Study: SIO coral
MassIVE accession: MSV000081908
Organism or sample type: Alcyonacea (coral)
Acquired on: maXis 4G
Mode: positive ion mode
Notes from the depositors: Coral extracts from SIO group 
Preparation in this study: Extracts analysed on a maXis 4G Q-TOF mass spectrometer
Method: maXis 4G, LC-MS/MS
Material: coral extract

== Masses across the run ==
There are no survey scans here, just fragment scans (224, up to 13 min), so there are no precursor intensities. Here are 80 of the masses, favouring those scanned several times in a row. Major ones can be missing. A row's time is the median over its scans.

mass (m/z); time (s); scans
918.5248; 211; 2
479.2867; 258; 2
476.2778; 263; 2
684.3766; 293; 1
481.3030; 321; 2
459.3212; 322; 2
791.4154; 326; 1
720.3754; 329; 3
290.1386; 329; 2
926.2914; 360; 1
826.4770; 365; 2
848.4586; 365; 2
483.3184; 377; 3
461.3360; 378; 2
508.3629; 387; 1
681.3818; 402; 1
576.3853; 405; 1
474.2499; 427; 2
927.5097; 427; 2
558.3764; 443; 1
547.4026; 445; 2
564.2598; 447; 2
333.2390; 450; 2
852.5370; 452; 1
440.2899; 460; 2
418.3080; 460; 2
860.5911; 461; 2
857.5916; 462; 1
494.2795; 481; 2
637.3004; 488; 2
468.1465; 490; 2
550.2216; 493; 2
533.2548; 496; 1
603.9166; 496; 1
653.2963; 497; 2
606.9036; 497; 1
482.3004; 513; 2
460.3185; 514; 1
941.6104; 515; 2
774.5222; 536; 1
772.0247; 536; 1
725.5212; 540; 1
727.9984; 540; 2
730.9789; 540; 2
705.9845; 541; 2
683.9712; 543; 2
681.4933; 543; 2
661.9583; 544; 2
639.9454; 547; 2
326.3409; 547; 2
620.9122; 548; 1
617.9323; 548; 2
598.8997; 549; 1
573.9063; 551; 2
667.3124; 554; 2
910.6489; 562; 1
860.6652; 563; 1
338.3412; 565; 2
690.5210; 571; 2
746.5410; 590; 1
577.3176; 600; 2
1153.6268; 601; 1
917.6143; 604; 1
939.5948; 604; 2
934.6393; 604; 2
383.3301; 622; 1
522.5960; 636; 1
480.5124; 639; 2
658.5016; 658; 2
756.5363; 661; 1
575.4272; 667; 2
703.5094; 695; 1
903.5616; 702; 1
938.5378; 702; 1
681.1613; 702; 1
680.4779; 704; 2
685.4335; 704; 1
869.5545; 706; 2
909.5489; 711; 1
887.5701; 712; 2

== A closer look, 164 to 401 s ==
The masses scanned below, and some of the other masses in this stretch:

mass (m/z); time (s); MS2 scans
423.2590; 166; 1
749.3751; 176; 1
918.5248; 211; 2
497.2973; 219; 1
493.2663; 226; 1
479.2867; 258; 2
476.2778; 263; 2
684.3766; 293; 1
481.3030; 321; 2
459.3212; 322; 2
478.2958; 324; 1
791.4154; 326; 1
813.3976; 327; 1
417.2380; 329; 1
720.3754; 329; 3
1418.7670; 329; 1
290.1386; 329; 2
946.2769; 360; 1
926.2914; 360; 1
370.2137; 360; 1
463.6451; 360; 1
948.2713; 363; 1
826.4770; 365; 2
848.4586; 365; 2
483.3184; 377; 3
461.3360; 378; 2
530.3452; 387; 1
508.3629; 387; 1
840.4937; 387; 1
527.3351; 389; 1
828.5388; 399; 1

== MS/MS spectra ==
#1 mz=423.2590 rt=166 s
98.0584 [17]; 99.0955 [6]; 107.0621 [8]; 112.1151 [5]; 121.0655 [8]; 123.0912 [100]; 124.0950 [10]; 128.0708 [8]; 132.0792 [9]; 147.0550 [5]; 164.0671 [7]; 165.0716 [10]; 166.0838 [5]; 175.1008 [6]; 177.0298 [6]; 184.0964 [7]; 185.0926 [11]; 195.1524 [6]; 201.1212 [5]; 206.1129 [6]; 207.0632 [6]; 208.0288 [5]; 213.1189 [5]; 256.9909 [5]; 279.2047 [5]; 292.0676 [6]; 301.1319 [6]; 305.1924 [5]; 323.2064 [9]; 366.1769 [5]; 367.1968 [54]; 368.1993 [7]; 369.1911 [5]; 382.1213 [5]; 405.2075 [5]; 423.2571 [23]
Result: Precursor loses C4H8 to 367.1968. Fragments with one fitting formula: 128.0708 C6H10NO2+, 123.0912 C7H11N2+. Formula: undetermined. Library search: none.

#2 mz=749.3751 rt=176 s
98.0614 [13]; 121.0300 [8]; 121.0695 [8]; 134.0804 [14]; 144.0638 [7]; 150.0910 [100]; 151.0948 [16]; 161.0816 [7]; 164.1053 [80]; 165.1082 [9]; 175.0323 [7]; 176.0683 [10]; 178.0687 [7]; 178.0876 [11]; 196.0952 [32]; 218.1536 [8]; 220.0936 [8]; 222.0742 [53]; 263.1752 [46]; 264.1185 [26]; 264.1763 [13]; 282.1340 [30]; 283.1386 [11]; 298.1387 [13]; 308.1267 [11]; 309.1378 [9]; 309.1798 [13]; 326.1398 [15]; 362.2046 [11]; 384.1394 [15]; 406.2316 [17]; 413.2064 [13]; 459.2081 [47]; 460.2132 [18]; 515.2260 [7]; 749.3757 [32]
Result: Fragments with one fitting formula: 150.0910 C9H12NO+, 134.0804 C5H12NO3+. Formula: undetermined. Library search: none.

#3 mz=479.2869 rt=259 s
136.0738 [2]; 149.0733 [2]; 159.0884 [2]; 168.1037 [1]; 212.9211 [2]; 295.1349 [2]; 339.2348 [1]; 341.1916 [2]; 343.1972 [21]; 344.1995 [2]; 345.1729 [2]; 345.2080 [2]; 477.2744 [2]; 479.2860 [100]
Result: C27H40N2NaO4+; most likely C27H40N2O4 as [M+Na]+. No structure assigned. Likely class: Carboxylic acids and derivatives. This ion alone may not settle the call.
Annotated peaks:
- 479.2860 C27H40N2NaO4+ precursor
- 343.1972 C18H28N2NaO3+
- 159.0884 C8H12N2Na+
- 136.0738 C6H11NNaO+

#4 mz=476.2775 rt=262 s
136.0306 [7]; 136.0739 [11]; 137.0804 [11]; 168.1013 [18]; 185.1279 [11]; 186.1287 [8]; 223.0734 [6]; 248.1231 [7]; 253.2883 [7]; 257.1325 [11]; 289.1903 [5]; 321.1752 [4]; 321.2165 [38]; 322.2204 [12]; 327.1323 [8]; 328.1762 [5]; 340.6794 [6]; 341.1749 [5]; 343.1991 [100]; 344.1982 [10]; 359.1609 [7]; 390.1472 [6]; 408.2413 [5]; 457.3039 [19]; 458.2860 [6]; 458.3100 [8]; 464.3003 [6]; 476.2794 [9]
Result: Formula candidates: C22H42N3O6S+ 0.08. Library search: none.

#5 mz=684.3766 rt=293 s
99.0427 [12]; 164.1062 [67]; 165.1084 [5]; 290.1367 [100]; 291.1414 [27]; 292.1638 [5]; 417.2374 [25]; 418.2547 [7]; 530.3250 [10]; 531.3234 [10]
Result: Tentatively Lyngbyapeptin D, COC(C)=CC(=O)N(C)C(Cc1ccc(OC)cc1)C(=O)N(C)C(CC(C)C)C(=O)N(C)C(C(=O)N1CCCC1c1nccs1)C(C)C or a related isomer (C36H53N5O6S, [M+H]+). Likely class: Carboxylic acids and derivatives.
Annotated peaks:
- 531.3234 C30H47N2O4S+
- 418.2547 C28H36NS+
- 417.2374 C23H33N2O5+
- 292.1638 C15H22N3O3+
- 164.1062 C10H14NO+
Chance of each structure for C36H53N5O6S [M+H]+:
- Lyngbyapeptin D, COC(C)=CC(=O)N(C)C(Cc1ccc(OC)cc1)C(=O)N(C)C(CC(C)C)C(=O)N(C)C(C(=O)N1CCCC1c1nccs1)C(C)C, p=41%
- not listed, p=59%

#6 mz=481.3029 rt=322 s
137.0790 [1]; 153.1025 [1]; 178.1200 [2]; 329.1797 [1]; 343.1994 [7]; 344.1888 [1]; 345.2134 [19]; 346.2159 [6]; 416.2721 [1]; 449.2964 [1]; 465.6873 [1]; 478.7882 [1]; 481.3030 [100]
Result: C27H42N2NaO4+; most likely C27H42N2O4 as [M+Na]+. No structure assigned. Likely class: Carboxylic acids and derivatives. This ion alone may not settle the call.
Annotated peaks:
- 481.3030 C27H42N2NaO4+ precursor
- 345.2134 C18H30N2NaO3+
- 178.1200 C9H17NNaO+
- 153.1025 C8H13N2O+

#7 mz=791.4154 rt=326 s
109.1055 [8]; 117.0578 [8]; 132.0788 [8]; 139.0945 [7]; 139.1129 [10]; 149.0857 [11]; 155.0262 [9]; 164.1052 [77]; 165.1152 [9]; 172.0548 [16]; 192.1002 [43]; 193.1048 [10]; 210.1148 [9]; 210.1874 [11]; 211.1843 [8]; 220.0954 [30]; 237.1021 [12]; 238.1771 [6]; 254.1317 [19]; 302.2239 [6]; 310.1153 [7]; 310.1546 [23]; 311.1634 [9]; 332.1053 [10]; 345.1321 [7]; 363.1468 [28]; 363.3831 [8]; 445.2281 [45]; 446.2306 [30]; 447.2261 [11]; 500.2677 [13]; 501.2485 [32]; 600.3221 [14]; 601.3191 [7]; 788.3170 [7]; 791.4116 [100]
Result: Best ion formula, uncertain: C42H59N6O7S+. Likely class: Peptidomimetics.
Annotated peaks:
- 791.4116 C42H59N6O7S+ precursor
- 254.1317 C12H20N3OS+
- 220.0954 C12H14NO3+
- 210.1148 C8H20NO3S+
- 192.1002 C9H12N4O+•
- 165.1152 C10H15NO+•
- 164.1052 C8H12N4+•
- 155.0262 C6H7N2OS+
- 149.0857 C4H13N4S+
- 117.0578 C8H7N+•
Chance of each structure for C42H58N6O7S [M+H]+:
- Kakeromamide A, CCCC1NC(=O)c2csc(n2)C(C(C)C)NC(=O)C(Cc2ccc(OC)cc2)N(C)C(=O)C(Cc2ccc(OC)cc2)N(C)C(=O)C(C(C)C)NC(=O)C1C, p=39%
- Kakeromamide B, CCCCCC1NC(=O)c2csc(n2)C(C)NC(=O)C(Cc2ccc(OC)cc2)N(C)C(=O)C(Cc2ccc(OC)cc2)N(C)C(=O)C(C(C)C)NC(=O)C1C, p=20%
- not listed, p=41%

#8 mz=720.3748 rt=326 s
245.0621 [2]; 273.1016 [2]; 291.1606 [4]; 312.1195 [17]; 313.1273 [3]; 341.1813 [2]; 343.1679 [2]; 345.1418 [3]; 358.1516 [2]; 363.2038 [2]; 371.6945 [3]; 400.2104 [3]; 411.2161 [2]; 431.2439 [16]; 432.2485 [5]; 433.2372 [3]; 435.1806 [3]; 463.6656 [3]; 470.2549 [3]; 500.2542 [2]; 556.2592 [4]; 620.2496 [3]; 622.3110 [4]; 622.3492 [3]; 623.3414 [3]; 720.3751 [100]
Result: Best ion formula, uncertain: C42H50N5O6+.
Annotated peaks:
- 720.3751 C42H50N5O6+ precursor
- 623.3414 C37H45N5O4+•
- 622.3110 C39H44NO6+
- 620.2496 C35H34N5O6+
- 431.2439 C26H31N4O2+
- 343.1679 C24H23O2+
- 341.1813 C15H25N4O5+
- 313.1273 C16H17N4O3+
- 312.1195 C13H18N3O6+
- 273.1016 C18H13N2O+
- 245.0621 C8H11N3O6+•

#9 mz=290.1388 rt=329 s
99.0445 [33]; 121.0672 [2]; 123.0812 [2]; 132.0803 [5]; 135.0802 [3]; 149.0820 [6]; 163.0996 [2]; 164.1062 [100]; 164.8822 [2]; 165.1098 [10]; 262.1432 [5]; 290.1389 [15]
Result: Best ion formula, uncertain: C16H20NO4+.
Annotated peaks:
- 290.1389 C16H20NO4+ precursor
- 262.1432 C15H20NO3+
- 164.1062 C10H14NO+
- 132.0803 C9H10N+
- 99.0445 C5H7O2+

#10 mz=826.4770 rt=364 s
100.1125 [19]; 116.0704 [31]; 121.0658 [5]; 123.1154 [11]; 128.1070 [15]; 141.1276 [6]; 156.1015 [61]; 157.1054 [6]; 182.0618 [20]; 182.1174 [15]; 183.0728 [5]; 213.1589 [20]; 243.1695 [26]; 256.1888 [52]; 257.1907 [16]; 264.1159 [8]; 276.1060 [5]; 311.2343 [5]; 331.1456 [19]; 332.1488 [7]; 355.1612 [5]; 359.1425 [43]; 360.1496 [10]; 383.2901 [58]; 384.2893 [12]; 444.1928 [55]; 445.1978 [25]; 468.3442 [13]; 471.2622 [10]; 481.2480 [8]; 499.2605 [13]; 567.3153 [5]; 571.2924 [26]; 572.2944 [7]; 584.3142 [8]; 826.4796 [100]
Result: C44H68N5O8S+; most likely C44H67N5O8S as [M+H]+. No structure assigned. Likely class: Peptidomimetics.
Annotated peaks:
- 826.4796 C44H68N5O8S+ precursor
- 584.3142 C32H46N3O5S+
- 571.2924 C30H43N4O5S+
- 567.3153 C31H43N4O6+
- 499.2605 C28H39N2O4S+
- 384.2893 C25H38NO2+
- 383.2901 C21H39N2O4+
- 276.1060 C11H18NO7+
- 264.1159 C13H18N3OS+
- 243.1695 C12H23N2O3+
- 213.1589 C11H21N2O2+
- 182.1174 C10H16NO2+
- 182.0618 C7H10N4S+•
- 156.1015 C8H14NO2+
- 141.1276 C9H17O+
- 128.1070 C7H14NO+
- 123.1154 C9H15+
- 116.0704 C5H10NO2+
- 100.1125 C6H14N+

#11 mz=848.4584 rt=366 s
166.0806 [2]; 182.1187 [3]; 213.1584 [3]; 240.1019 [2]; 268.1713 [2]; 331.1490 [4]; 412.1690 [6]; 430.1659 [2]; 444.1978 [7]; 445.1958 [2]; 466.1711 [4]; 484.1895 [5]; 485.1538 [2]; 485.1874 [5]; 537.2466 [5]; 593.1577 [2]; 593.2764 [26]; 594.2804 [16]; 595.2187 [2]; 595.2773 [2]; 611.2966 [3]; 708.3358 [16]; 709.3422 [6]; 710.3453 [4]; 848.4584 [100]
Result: Appears at about the same time as scan 10, and the two masses fit one molecule, C44H67N5O8S, as [M+H]+ there and [M+Na]+ here. So this ion is probably C44H67N5NaO8S+.
Annotated peaks:
- 848.4584 C44H67N5NaO8S+ precursor
- 708.3358 C35H51N5NaO7S+
- 268.1713 C15H26NOS+
- 213.1584 C11H21N2O2+

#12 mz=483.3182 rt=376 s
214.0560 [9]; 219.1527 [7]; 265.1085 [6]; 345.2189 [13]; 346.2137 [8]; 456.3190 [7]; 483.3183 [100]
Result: Composition C27H44N2NaO4+; not identified further. This ion alone may not settle the call.

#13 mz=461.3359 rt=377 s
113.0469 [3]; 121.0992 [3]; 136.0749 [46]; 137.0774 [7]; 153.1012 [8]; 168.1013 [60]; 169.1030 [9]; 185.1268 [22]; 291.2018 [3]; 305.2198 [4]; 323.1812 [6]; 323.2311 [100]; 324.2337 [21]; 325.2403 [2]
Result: Tentatively C=CCCCCC(C)C(=O)NCCCCC1C(OC)=CC(=O)N1C(=O)C(C)CCCCC=C or a related isomer (C27H44N2O4, [M+H]+). Likely class: Carboxylic acids and derivatives.
Annotated peaks:
- 323.2311 C18H31N2O3+
- 168.1013 C9H14NO2+
- 153.1012 C8H13N2O+
- 136.0749 C8H10NO+
Chance of each structure for C27H44N2O4 [M+H]+:
- C=CCCCCC(C)C(=O)NCCCCC1C(OC)=CC(=O)N1C(=O)C(C)CCCCC=C, p=40%
- not listed, p=60%

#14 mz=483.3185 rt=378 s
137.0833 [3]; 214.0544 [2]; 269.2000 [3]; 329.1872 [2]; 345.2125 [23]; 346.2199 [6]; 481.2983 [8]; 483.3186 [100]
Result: Appears at about the same time as scan 13, and the two masses fit one molecule, C27H44N2O4, as [M+H]+ there and [M+Na]+ here. Tentatively C=CCCCCC(C)C(=O)NCCCCC1C(OC)=CC(=O)N1C(=O)C(C)CCCCC=C or a related isomer (C27H44N2O4, [M+Na]+). This ion alone may not settle the call.
Annotated peaks:
- 483.3186 C27H44N2NaO4+ precursor
- 346.2199 C18H31N2NaO3+•
- 345.2125 C18H30N2NaO3+
- 269.2000 C18H25N2+
- 137.0833 C8H11NO+•

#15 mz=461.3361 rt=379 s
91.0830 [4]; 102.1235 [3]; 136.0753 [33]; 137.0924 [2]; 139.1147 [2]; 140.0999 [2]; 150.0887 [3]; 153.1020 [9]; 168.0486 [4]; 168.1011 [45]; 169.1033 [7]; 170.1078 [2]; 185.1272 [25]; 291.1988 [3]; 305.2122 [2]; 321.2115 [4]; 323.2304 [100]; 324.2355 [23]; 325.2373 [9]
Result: Tentatively C=CCCCCC(C)C(=O)NCCCCC1C(OC)=CC(=O)N1C(=O)C(C)CCCCC=C or a related isomer (C27H44N2O4, [M+H]+). Likely class: Carboxylic acids and derivatives.
Annotated peaks:
- 323.2304 C18H31N2O3+
- 185.1272 C9H17N2O2+
- 168.1011 C9H14NO2+
- 153.1020 C8H13N2O+
- 136.0753 C8H10NO+
Chance of each structure for C27H44N2O4 [M+H]+:
- C=CCCCCC(C)C(=O)NCCCCC1C(OC)=CC(=O)N1C(=O)C(C)CCCCC=C, p=40%
- not listed, p=60%

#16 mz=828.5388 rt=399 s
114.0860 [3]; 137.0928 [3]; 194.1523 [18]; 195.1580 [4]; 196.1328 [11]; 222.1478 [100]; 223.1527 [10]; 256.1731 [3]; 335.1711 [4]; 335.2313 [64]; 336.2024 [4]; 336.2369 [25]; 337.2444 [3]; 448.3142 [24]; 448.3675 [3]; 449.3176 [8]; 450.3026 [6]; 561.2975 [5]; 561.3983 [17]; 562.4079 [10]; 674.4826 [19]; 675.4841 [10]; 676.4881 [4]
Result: C44H74N7O6S+; most likely C44H73N7O6S as [M+H]+. No structure assigned. Likely class: Carboxylic acids and derivatives.
Annotated peaks:
- 561.2975 C30H45N2O6S+
- 336.2024 C16H26N5O3+
- 335.2313 C19H31N2O3+
- 335.1711 C16H23N4O4+
Chance of each structure for C44H73N7O6S [M+H]+:
- Apramide G, C#CCCCCC(C)C(=O)N(C)C(C)C(=O)N(C)C(C(=O)N(C)C(C(=O)N(C)C(C(=O)N(C)C(C(=O)N1CCCC1c1nccs1)C(C)C)C(C)C)C(C)C)C(C)C, p=48%
- C#CCCCCC(=O)N(C)C(C(=O)N(C)C(C(=O)N(C)C(C(=O)N(C)C(C(=O)N(C)C(C(=O)N1CCCC1c1nccs1)C(C)C)C(C)C)C(C)C)C(C)C)C(C)C (in silico), p=5%
- not listed, p=47%

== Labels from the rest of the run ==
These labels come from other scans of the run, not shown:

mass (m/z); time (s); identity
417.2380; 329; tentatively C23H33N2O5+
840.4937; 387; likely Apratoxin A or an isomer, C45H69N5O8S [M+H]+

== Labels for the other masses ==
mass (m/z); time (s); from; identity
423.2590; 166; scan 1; unknown
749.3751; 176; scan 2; unknown
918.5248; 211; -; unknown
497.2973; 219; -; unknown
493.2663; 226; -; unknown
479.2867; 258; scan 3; probably C27H40N2O4 [M+Na]+
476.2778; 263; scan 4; unknown
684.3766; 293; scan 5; tentatively Lyngbyapeptin D or an isomer, C36H53N5O6S [M+H]+
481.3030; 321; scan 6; probably C27H42N2O4 [M+Na]+
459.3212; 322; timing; probably [M+H]+ of the molecule that gives 481.3030 (C27H42N2O4)
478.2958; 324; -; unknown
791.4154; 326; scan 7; tentatively C42H59N6O7S+
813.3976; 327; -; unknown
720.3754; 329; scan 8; tentatively C42H50N5O6+
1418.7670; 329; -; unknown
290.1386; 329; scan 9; tentatively C16H20NO4+
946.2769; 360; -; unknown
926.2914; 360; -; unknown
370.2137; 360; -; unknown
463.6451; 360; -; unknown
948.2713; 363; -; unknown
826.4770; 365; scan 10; probably C44H67N5O8S [M+H]+
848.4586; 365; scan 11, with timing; probably [M+Na]+ of the molecule that gives 826.4770 (C44H67N5O8S)
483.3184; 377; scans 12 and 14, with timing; probably [M+Na]+ of the molecule that gives 461.3360 (C27H44N2O4)
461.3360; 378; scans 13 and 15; tentatively C=CCCCCC(C)C(=O)NCCCCC1C(OC)=CC(=O)N1C(=O)C(C)CCCCC=C or an isomer, C27H44N2O4 [M+H]+
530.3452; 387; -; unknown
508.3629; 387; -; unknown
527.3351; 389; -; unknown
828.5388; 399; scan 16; probably C44H73N7O6S [M+H]+

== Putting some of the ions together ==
- At 321 s, 2 masses probably come from one molecule, C27H42N2O4: 481.3030 [M+Na]+ and 459.3212 [M+H]+.
- At 365 s, 2 masses probably come from one molecule, C44H67N5O8S: 826.4770 [M+H]+ and 848.4586 [M+Na]+.
- At 378 s, 2 masses probably come from one molecule, tentatively C=CCCCCC(C)C(=O)NCCCCC1C(OC)=CC(=O)N1C(=O)C(C)CCCCC=C or an isomer (C27H44N2O4): 461.3360 [M+H]+ and 483.3184 [M+Na]+.